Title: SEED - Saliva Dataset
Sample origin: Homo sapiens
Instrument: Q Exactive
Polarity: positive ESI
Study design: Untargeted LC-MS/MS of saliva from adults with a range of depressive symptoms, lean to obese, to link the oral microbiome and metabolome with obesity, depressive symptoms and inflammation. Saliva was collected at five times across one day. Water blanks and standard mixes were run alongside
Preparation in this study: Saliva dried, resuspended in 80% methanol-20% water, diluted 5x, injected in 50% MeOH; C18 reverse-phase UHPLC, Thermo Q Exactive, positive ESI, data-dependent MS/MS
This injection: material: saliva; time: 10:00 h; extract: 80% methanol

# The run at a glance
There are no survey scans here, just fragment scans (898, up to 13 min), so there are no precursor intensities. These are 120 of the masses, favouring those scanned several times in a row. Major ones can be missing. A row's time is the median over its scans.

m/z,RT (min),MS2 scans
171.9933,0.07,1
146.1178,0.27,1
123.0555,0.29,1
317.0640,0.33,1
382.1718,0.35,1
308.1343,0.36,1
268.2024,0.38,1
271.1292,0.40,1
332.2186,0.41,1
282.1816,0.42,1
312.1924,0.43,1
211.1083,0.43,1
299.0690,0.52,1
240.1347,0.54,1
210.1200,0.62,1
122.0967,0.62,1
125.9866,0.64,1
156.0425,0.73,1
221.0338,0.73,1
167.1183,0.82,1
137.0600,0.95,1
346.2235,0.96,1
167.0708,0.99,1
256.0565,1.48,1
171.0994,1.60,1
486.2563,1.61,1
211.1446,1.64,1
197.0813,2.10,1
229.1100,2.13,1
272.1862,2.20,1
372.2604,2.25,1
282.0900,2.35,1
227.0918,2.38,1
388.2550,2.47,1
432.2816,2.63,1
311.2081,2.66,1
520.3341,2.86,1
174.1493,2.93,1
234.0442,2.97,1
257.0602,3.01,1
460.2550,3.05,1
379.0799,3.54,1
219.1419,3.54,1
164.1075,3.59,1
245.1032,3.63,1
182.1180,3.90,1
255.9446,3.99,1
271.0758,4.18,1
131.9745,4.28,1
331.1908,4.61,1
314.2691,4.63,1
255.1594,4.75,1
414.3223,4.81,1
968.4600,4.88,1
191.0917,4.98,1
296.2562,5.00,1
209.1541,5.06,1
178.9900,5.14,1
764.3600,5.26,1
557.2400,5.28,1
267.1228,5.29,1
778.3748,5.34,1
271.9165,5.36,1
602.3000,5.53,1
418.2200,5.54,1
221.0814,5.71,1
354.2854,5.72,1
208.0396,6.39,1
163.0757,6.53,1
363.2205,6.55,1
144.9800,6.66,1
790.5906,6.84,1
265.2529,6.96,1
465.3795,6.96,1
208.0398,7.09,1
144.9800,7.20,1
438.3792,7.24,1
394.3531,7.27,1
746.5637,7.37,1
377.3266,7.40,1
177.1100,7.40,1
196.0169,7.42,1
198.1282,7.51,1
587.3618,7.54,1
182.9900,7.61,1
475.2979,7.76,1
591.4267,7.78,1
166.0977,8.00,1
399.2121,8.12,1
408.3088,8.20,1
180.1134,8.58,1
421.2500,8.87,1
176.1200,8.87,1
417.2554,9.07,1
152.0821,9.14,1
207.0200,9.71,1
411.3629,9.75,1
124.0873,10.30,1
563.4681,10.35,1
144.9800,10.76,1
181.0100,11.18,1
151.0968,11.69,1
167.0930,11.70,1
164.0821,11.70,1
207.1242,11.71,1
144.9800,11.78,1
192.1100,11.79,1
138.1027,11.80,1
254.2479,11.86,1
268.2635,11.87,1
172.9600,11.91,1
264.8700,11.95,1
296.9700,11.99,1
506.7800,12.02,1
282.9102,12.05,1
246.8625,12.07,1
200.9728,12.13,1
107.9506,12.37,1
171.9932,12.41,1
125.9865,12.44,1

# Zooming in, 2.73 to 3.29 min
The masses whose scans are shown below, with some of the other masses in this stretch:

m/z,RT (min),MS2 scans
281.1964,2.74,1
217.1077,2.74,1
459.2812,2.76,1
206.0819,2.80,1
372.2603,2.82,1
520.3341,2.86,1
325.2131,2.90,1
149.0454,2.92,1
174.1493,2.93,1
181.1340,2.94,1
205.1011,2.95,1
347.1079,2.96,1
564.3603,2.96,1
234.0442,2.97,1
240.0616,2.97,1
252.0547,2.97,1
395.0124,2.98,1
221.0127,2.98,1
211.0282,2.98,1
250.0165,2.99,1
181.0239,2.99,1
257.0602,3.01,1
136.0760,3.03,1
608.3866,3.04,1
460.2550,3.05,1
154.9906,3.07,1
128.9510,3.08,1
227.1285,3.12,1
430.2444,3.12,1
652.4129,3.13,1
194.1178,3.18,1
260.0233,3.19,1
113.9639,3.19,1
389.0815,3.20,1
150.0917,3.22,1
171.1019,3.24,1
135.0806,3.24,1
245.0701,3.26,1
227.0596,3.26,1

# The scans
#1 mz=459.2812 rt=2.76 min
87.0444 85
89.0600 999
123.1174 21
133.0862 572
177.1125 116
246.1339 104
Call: [M+H]+ of C20H42O11: decaethylene glycol, OCCOCCOCCOCCOCCOCCOCCOCCOCCOCCO. Confidence 0.91. Likely class: Organooxygen compounds.
Assigned peaks:
  87.0444 = C4H7O2+
  89.0600 = C4H9O2+ (piece *CCOCCO)
  133.0862 = C6H13O3+ (piece *CCOCCOCCO)
  177.1125 = C8H17O4+ (piece *CCOCCOCCOCCO)
Possible structures for C20H42O11 [M+H]+ (probability):
  0.91 decaethylene glycol, OCCOCCOCCOCCOCCOCCOCCOCCOCCOCCO
  0.09 other

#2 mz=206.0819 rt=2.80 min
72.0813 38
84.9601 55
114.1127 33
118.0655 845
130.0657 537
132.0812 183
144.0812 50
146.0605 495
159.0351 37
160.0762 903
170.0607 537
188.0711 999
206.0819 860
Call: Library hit: Indolelactic acid; C11H11NO3; [M+H]+; O=C(O)C(O)Cc1c[nH]c2ccccc12. A positional isomer or stereoisomer could give the same spectrum.
Assigned peaks:
  118.0655 = C8H8N+ (piece *c1c[nH]c2ccccc12)
  130.0657 = C9H8N+ indolylmethyl (quinolinium)
  132.0812 = C9H10N+ (piece *Cc1c[nH]c2ccccc12)
  144.0812 = C10H10N+ loss of CH2O3
  146.0605 = C9H8NO+ loss of C2H4O2
  160.0762 = C10H10NO+ loss of CH2O2
  170.0607 = C11H8NO+ loss of 2 H2O
  188.0711 = C11H10NO2+ loss of H2O
  206.0819 = C11H12NO3+ precursor

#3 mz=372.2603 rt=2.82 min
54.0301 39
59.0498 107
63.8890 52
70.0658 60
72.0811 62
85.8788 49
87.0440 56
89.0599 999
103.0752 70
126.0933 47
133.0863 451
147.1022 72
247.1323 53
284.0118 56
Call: C16H38NO8+; most likely C16H34O8 as [M+NH4]+. No structure assigned. Confidence 0.96.
Assigned peaks:
  59.0498 = C3H7O+
  87.0440 = C4H7O2+
  89.0599 = C4H9O2+
  103.0752 = C5H11O2+
  133.0863 = C6H13O3+
  147.1022 = C7H15O3+
Possible structures for C16H34O8 [M+NH4]+ (probability):
  0.08 COCCOCCOCCOCCOCCOCCOCCOC
  0.06 CC(O)COC(C)COCCOCCOCCOCCOCCO (in silico)
  0.04 OCCCOCCOCCOCCOCCOCCOCCCO
  0.82 other

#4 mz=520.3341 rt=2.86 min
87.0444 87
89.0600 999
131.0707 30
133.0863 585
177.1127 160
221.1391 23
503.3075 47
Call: undecaethylene glycol, C22H46O12, [M+NH4]+, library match (level 2). SMILES OCCOCCOCCOCCOCCOCCOCCOCCOCCOCCOCCO.
Assigned peaks:
  87.0444 = C4H7O2+
  89.0600 = C4H9O2+ (piece *CCOCCO)
  131.0707 = C6H11O3+
  133.0863 = C6H13O3+ (piece *CCOCCOCCO)
  177.1127 = C8H17O4+ (piece *CCOCCOCCOCCO)
  221.1391 = C10H21O5+ (piece *CCOCCOCCOCCOCCO)
  503.3075 = C22H47O12+ loss of NH3

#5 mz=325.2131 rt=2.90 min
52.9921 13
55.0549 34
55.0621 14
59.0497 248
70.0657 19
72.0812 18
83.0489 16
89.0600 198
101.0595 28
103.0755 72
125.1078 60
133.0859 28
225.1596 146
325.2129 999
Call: Ion C17H29N2O4+; neutral C17H28N2O4, RDBE 5; structure open.
Assigned peaks:
  55.0549 = C4H7+
  59.0497 = C3H7O+
  70.0657 = C4H8N+
  72.0812 = C4H10N+
  83.0489 = C5H7O+
  101.0595 = C5H9O2+
  103.0755 = C5H11O2+
  125.1078 = C7H13N2+
  225.1596 = C12H21N2O2+ loss of C5H8O2
  325.2129 = C17H29N2O4+ precursor

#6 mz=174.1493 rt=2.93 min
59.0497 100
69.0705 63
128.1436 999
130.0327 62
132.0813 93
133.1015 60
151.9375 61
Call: C9H20NO2+; most likely C9H19NO2 as [M+H]+. No structure assigned. Confidence 0.99. Likely class: Carboxylic acids and derivatives.
Assigned peaks:
  59.0497 = C3H7O+ loss of C6H13NO
  69.0705 = C5H9+ loss of C4H11NO2
  128.1436 = C8H18N+ loss of CH2O2
Possible structures for C9H19NO2 [M+H]+ (probability):
  0.23 2-Aminononanoic acid, CCCCCCCC(N)C(=O)O
  0.77 other

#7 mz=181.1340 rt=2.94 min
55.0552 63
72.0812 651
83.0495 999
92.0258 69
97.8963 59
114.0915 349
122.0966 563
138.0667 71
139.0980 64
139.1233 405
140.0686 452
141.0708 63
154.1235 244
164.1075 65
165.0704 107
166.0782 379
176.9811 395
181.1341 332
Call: C10H17N2O+; most likely C10H16N2O as [M+H]+. No structure assigned. Confidence 0.84.
Assigned peaks:
  55.0552 = C4H7+ loss of C6H10N2O
  72.0812 = C4H10N+ loss of C6H7NO
  83.0495 = C5H7O+ loss of C5H10N2
  114.0915 = C6H12NO+ loss of C4H5N
  122.0966 = C8H12N+ loss of C2H5NO
  139.1233 = C8H15N2+ loss of C2H2O
  154.1235 = C9H16NO+ loss of HCN
  164.1075 = C10H14NO+ loss of NH3
  181.1341 = C10H17N2O+ precursor
Possible structures for C10H16N2O [M+H]+ (probability):
  0.18 CC(=O)NCCCCn1cccc1 (in silico)
  0.82 other

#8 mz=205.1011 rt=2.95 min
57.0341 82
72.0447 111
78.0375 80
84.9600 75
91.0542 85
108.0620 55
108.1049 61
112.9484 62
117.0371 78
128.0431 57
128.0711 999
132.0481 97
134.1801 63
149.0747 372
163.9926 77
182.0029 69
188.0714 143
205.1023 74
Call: C8H17N2O2S+; most likely C8H16N2O2S as [M+H]+. No structure assigned. Confidence 0.87. Likely class: Carboxylic acids and derivatives.
Assigned peaks:
  57.0341 = C3H5O+ loss of C5H12N2OS
  72.0447 = C3H6NO+ loss of C5H11NOS
  78.0375 = C2H8NS+ loss of C6H9NO2
  91.0542 = C7H7+
  117.0371 = C5H9OS+ loss of C3H8N2O
  128.0711 = C6H10NO2+ loss of C2H7NS
  132.0481 = C5H10NOS+ loss of C3H7NO
  149.0747 = C5H13N2OS+ loss of C3H4O
  205.1023 = C8H17N2O2S+ precursor
Possible structures for C8H16N2O2S [M+H]+ (probability):
  0.10 CCC(=O)NCCC(=O)NCCS (in silico)
  0.90 other

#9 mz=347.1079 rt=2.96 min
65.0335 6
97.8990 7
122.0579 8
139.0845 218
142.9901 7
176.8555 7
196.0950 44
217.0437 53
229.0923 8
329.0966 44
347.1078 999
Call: Mass differences fit H2O to 329.0966. Ranked ion formulas (unconfirmed): C11H20N2NaO9+, score 0.47; C12H24N2NaO4S2+, score 0.09.

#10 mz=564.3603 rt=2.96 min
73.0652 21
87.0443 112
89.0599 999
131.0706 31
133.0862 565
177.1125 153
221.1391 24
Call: Level 2: dodecaethylene glycol | C24H50O13 | [M+NH4]+ | C(COCCOCCOCCO)OCCOCCOCCOCCOCCOCCOCCOCCO. Compound class: Organic oxygen compounds / Organooxygen compounds.
Assigned peaks:
  73.0652 = C4H9O+
  87.0443 = C4H7O2+
  89.0599 = C4H9O2+ (piece *CCOCCO)
  131.0706 = C6H11O3+
  133.0862 = C6H13O3+ (piece *CCOCCOCCO)
  177.1125 = C8H17O4+ (piece *CCOCCOCCOCCO)
  221.1391 = C10H21O5+ (piece *CCOCCOCCOCCOCCO)

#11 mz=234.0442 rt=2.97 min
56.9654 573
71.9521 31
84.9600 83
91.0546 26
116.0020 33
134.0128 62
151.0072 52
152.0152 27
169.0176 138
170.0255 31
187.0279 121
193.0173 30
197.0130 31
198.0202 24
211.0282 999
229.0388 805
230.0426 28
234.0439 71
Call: Probably not a sample metabolite as such: calcium adduct ion, CaC10H12NO3+. Confidence 0.85.

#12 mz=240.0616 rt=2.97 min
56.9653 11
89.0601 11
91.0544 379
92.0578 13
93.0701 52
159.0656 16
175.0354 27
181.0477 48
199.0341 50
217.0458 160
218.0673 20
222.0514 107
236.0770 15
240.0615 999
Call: Mass differences fit H2O to 222.0514. By mass alone: 93.0701 C7H9+, 91.0544 C7H7+. Often a marker: 91.0544 (benzyl or tropylium); isomers are possible.

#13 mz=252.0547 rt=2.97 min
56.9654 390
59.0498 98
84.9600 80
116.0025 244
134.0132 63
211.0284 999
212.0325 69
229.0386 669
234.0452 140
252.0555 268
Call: Mass differences fit H2O to 234.0452. By mass alone: 59.0498 C3H7O+.

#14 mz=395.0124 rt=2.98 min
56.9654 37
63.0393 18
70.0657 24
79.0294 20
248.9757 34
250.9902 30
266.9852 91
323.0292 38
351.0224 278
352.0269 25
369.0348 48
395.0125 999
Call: Ion formula probably C18H14Cl3N2O2+. Confidence 0.51.
Assigned peaks:
  70.0657 = C4H8N+
  79.0294 = C4H3N2+
  248.9757 = C9H8Cl3N2+ loss of C9H6O2
  351.0224 = C17H14Cl3N2+ loss of CO2
  395.0125 = C18H14Cl3N2O2+ precursor
Possible structures for C18H13Cl3N2O2 [M+H]+ (probability):
  0.10 CCc1c(C(=O)O)c(-c2cc(Cl)cc(Cl)c2)nn1-c1ccc(Cl)cc1
  0.90 other

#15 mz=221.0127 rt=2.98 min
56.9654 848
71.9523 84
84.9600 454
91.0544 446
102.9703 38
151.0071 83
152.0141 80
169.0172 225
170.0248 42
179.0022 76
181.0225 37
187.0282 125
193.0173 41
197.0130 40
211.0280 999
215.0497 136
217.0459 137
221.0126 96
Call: Probably not a sample metabolite as such: calcium adduct ion, CaC9H9O4+. Confidence 0.66.

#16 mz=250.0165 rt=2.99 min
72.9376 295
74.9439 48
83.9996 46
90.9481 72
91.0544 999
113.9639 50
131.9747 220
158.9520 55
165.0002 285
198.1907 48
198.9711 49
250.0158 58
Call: By mass alone: 91.0544 C7H7+. Often a marker: 91.0544 (benzyl or tropylium); isomers are possible. Ranked ion formulas (unconfirmed): C11H8NO4S+, score 0.39.

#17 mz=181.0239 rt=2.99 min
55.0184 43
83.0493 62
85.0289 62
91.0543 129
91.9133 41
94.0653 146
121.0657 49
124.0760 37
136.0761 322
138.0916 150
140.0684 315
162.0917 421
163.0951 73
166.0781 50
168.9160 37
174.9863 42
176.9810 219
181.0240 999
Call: By mass alone: 85.0289 C4H5O2+, 55.0184 C3H3O+.

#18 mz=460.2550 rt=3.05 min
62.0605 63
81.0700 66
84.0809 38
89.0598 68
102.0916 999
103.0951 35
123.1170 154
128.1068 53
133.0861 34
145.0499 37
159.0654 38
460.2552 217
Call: Ranked ion formulas (unconfirmed): C22H38NO9+, score 0.83. Under C22H38NO9+: assigned product ions: 123.1170 C9H15+, 89.0598 C4H9O2+, 81.0700 C6H9+.

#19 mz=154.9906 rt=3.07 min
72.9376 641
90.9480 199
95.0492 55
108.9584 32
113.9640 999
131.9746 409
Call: Likely inorganic or metal-containing ion. Confidence 0.80.

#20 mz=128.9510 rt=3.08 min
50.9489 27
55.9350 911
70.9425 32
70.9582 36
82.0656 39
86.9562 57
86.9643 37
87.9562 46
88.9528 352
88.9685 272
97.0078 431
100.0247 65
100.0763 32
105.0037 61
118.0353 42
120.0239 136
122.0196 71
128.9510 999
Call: Likely inorganic or metal-containing ion. Confidence 0.80.

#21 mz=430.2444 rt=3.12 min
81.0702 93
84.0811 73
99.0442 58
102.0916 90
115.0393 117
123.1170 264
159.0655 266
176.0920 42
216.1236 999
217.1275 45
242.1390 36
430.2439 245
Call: The ion is C21H36NO8+. Confidence 0.99. Likely class: Carboxylic acids and derivatives.
Assigned peaks:
  81.0702 = C6H9+
  84.0811 = C5H10N+
  99.0442 = C5H7O2+
  102.0916 = C5H12NO+
  115.0393 = C5H7O3+
  123.1170 = C9H15+
  159.0655 = C7H11O4+
  176.0920 = C7H14NO4+
  216.1236 = C10H18NO4+
  430.2439 = C21H36NO8+ precursor

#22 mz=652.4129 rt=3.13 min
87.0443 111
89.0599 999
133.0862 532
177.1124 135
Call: [M+NH4]+ of C28H58O15, probably HO-PEG14-OH, OCCOCCOCCOCCOCCOCCOCCOCCOCCOCCOCCOCCOCCOCCO. Confidence 0.86. Likely class: Organooxygen compounds.
Assigned peaks:
  87.0443 = C4H7O2+
  89.0599 = C4H9O2+ (piece *CCOCCO)
  133.0862 = C6H13O3+ (piece *CCOCCOCCO)
  177.1124 = C8H17O4+ (piece *CCOCCOCCOCCO)
Possible structures for C28H58O15 [M+NH4]+ (probability):
  0.86 HO-PEG14-OH, OCCOCCOCCOCCOCCOCCOCCOCCOCCOCCOCCOCCOCCOCCO
  0.14 other

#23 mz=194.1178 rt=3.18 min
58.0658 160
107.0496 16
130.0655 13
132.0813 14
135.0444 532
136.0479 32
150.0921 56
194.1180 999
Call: Tentatively (4-carboxyphenyl)methyl-trimethylazanium, C[N+](C)(C)Cc1ccc(C(=O)O)cc1 (C11H16NO2, [M]+). Confidence 0.57.
Assigned peaks:
  58.0658 = C3H8N+ loss of C8H8O2
  135.0444 = C8H7O2+ loss of C3H9N
  150.0921 = C9H12NO+ loss of C2H4O
  194.1180 = C11H16NO2+ precursor
Possible structures for C11H16NO2 [M]+ (probability):
  0.57 (4-carboxyphenyl)methyl-trimethylazanium, C[N+](C)(C)Cc1ccc(C(=O)O)cc1
  0.06 (3-carboxyphenyl)methyl-trimethylazanium, C[N+](C)(C)Cc1cccc(C(=O)O)c1
  0.37 other

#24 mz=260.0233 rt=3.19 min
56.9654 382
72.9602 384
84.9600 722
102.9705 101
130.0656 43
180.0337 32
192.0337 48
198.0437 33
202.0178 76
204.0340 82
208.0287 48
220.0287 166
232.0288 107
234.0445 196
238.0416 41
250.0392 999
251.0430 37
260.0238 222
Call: Probably not a sample metabolite as such: calcium adduct ion, CaC11H10NO4+. Confidence 0.79.

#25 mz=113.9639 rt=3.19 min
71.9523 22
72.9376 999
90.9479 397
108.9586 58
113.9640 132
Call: Probably not a sample metabolite as such: iron adduct ion, FeC2H4NO+. Confidence 0.97.

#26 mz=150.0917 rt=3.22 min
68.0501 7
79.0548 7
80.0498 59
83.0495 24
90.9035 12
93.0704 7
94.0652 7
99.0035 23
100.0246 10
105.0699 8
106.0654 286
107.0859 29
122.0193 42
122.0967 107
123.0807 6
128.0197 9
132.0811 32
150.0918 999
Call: The ion is C9H12NO+. Confidence 1.00.
Assigned peaks:
  80.0498 = C5H6N+ loss of C4H6O
  83.0495 = C5H7O+ loss of C4H5N
  106.0654 = C7H8N+ loss of C2H4O
  107.0859 = C8H11+ loss of HNCO
  122.0967 = C8H12N+ loss of CO
  132.0811 = C9H10N+ loss of H2O
  150.0918 = C9H12NO+ precursor

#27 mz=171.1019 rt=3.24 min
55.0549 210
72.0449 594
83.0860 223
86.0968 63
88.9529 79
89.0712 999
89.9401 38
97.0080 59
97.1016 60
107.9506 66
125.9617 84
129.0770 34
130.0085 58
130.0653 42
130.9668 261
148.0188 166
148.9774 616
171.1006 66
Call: The ion is C9H15O3+. Much of the strong signal is not assigned to this ion.

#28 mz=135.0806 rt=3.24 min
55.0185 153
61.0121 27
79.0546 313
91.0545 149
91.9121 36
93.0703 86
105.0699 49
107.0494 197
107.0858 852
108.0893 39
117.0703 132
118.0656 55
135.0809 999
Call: The ion is C9H11O+. Confidence 1.00.
Assigned peaks:
  55.0185 = C3H3O+ loss of C6H8
  79.0546 = C6H7+ loss of C3H4O
  91.0545 = C7H7+ loss of C2H4O
  93.0703 = C7H9+ loss of C2H2O
  105.0699 = C8H9+ loss of CH2O
  107.0494 = C7H7O+ loss of C2H4
  107.0858 = C8H11+ loss of CO
  117.0703 = C9H9+ loss of H2O
  135.0809 = C9H11O+ precursor

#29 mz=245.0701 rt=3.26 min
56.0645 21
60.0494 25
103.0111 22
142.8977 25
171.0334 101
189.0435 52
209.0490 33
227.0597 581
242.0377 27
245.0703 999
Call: Likely metal adduct ion. Confidence 0.92.

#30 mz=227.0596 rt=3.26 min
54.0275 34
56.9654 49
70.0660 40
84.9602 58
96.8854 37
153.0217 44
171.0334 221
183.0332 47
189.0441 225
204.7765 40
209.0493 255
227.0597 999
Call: Likely metal adduct ion. Confidence 0.97.

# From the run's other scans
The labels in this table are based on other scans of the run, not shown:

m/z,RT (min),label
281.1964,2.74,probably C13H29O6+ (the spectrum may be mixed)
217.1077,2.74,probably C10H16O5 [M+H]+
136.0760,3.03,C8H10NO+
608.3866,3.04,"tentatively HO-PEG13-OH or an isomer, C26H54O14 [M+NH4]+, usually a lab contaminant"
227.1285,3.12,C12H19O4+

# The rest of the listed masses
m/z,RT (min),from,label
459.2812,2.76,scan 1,"decaethylene glycol, C20H42O11 [M+H]+, usually a lab contaminant"
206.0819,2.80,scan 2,"putatively Indolelactic acid, C11H11NO3 [M+H]+"
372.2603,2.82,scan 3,probably C16H34O8 [M+NH4]+
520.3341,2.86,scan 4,"putatively undecaethylene glycol, C22H46O12 [M+NH4]+, usually a lab contaminant"
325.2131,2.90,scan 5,C17H29N2O4+
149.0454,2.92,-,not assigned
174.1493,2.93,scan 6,probably C9H19NO2 [M+H]+
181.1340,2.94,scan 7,probably C10H16N2O [M+H]+
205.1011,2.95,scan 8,probably C8H16N2O2S [M+H]+
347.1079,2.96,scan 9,not assigned
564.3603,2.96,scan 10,"putatively dodecaethylene glycol, C24H50O13 [M+NH4]+, usually a lab contaminant"
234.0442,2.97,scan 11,probably a calcium adduct ion
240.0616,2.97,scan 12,not assigned
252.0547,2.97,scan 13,not assigned
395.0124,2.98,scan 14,tentatively C18H14Cl3N2O2+
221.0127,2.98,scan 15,probably a calcium adduct ion
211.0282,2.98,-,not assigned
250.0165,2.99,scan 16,not assigned
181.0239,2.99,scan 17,not assigned
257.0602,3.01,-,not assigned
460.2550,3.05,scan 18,not assigned
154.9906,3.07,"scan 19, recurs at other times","probably an inorganic or metal-containing ion (perhaps background, or a peak's tail)"
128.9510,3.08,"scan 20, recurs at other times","probably an inorganic or metal-containing ion (perhaps background, or a peak's tail)"
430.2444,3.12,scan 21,C21H36NO8+
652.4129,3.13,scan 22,"likely HO-PEG14-OH, C28H58O15 [M+NH4]+, usually a lab contaminant"
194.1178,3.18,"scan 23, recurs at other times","tentatively (4-carboxyphenyl)methyl-trimethylazanium, C11H16NO2 [M]+, usually a lab contaminant (perhaps background, or a peak's tail)"
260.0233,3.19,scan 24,probably a calcium adduct ion
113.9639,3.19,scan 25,probably an iron adduct ion
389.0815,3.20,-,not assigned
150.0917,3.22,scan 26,C9H12NO+
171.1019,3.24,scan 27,probably C9H15O3+ (the spectrum may be mixed)
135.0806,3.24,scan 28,C9H11O+
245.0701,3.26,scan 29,probably a metal adduct ion
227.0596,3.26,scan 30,probably a metal adduct ion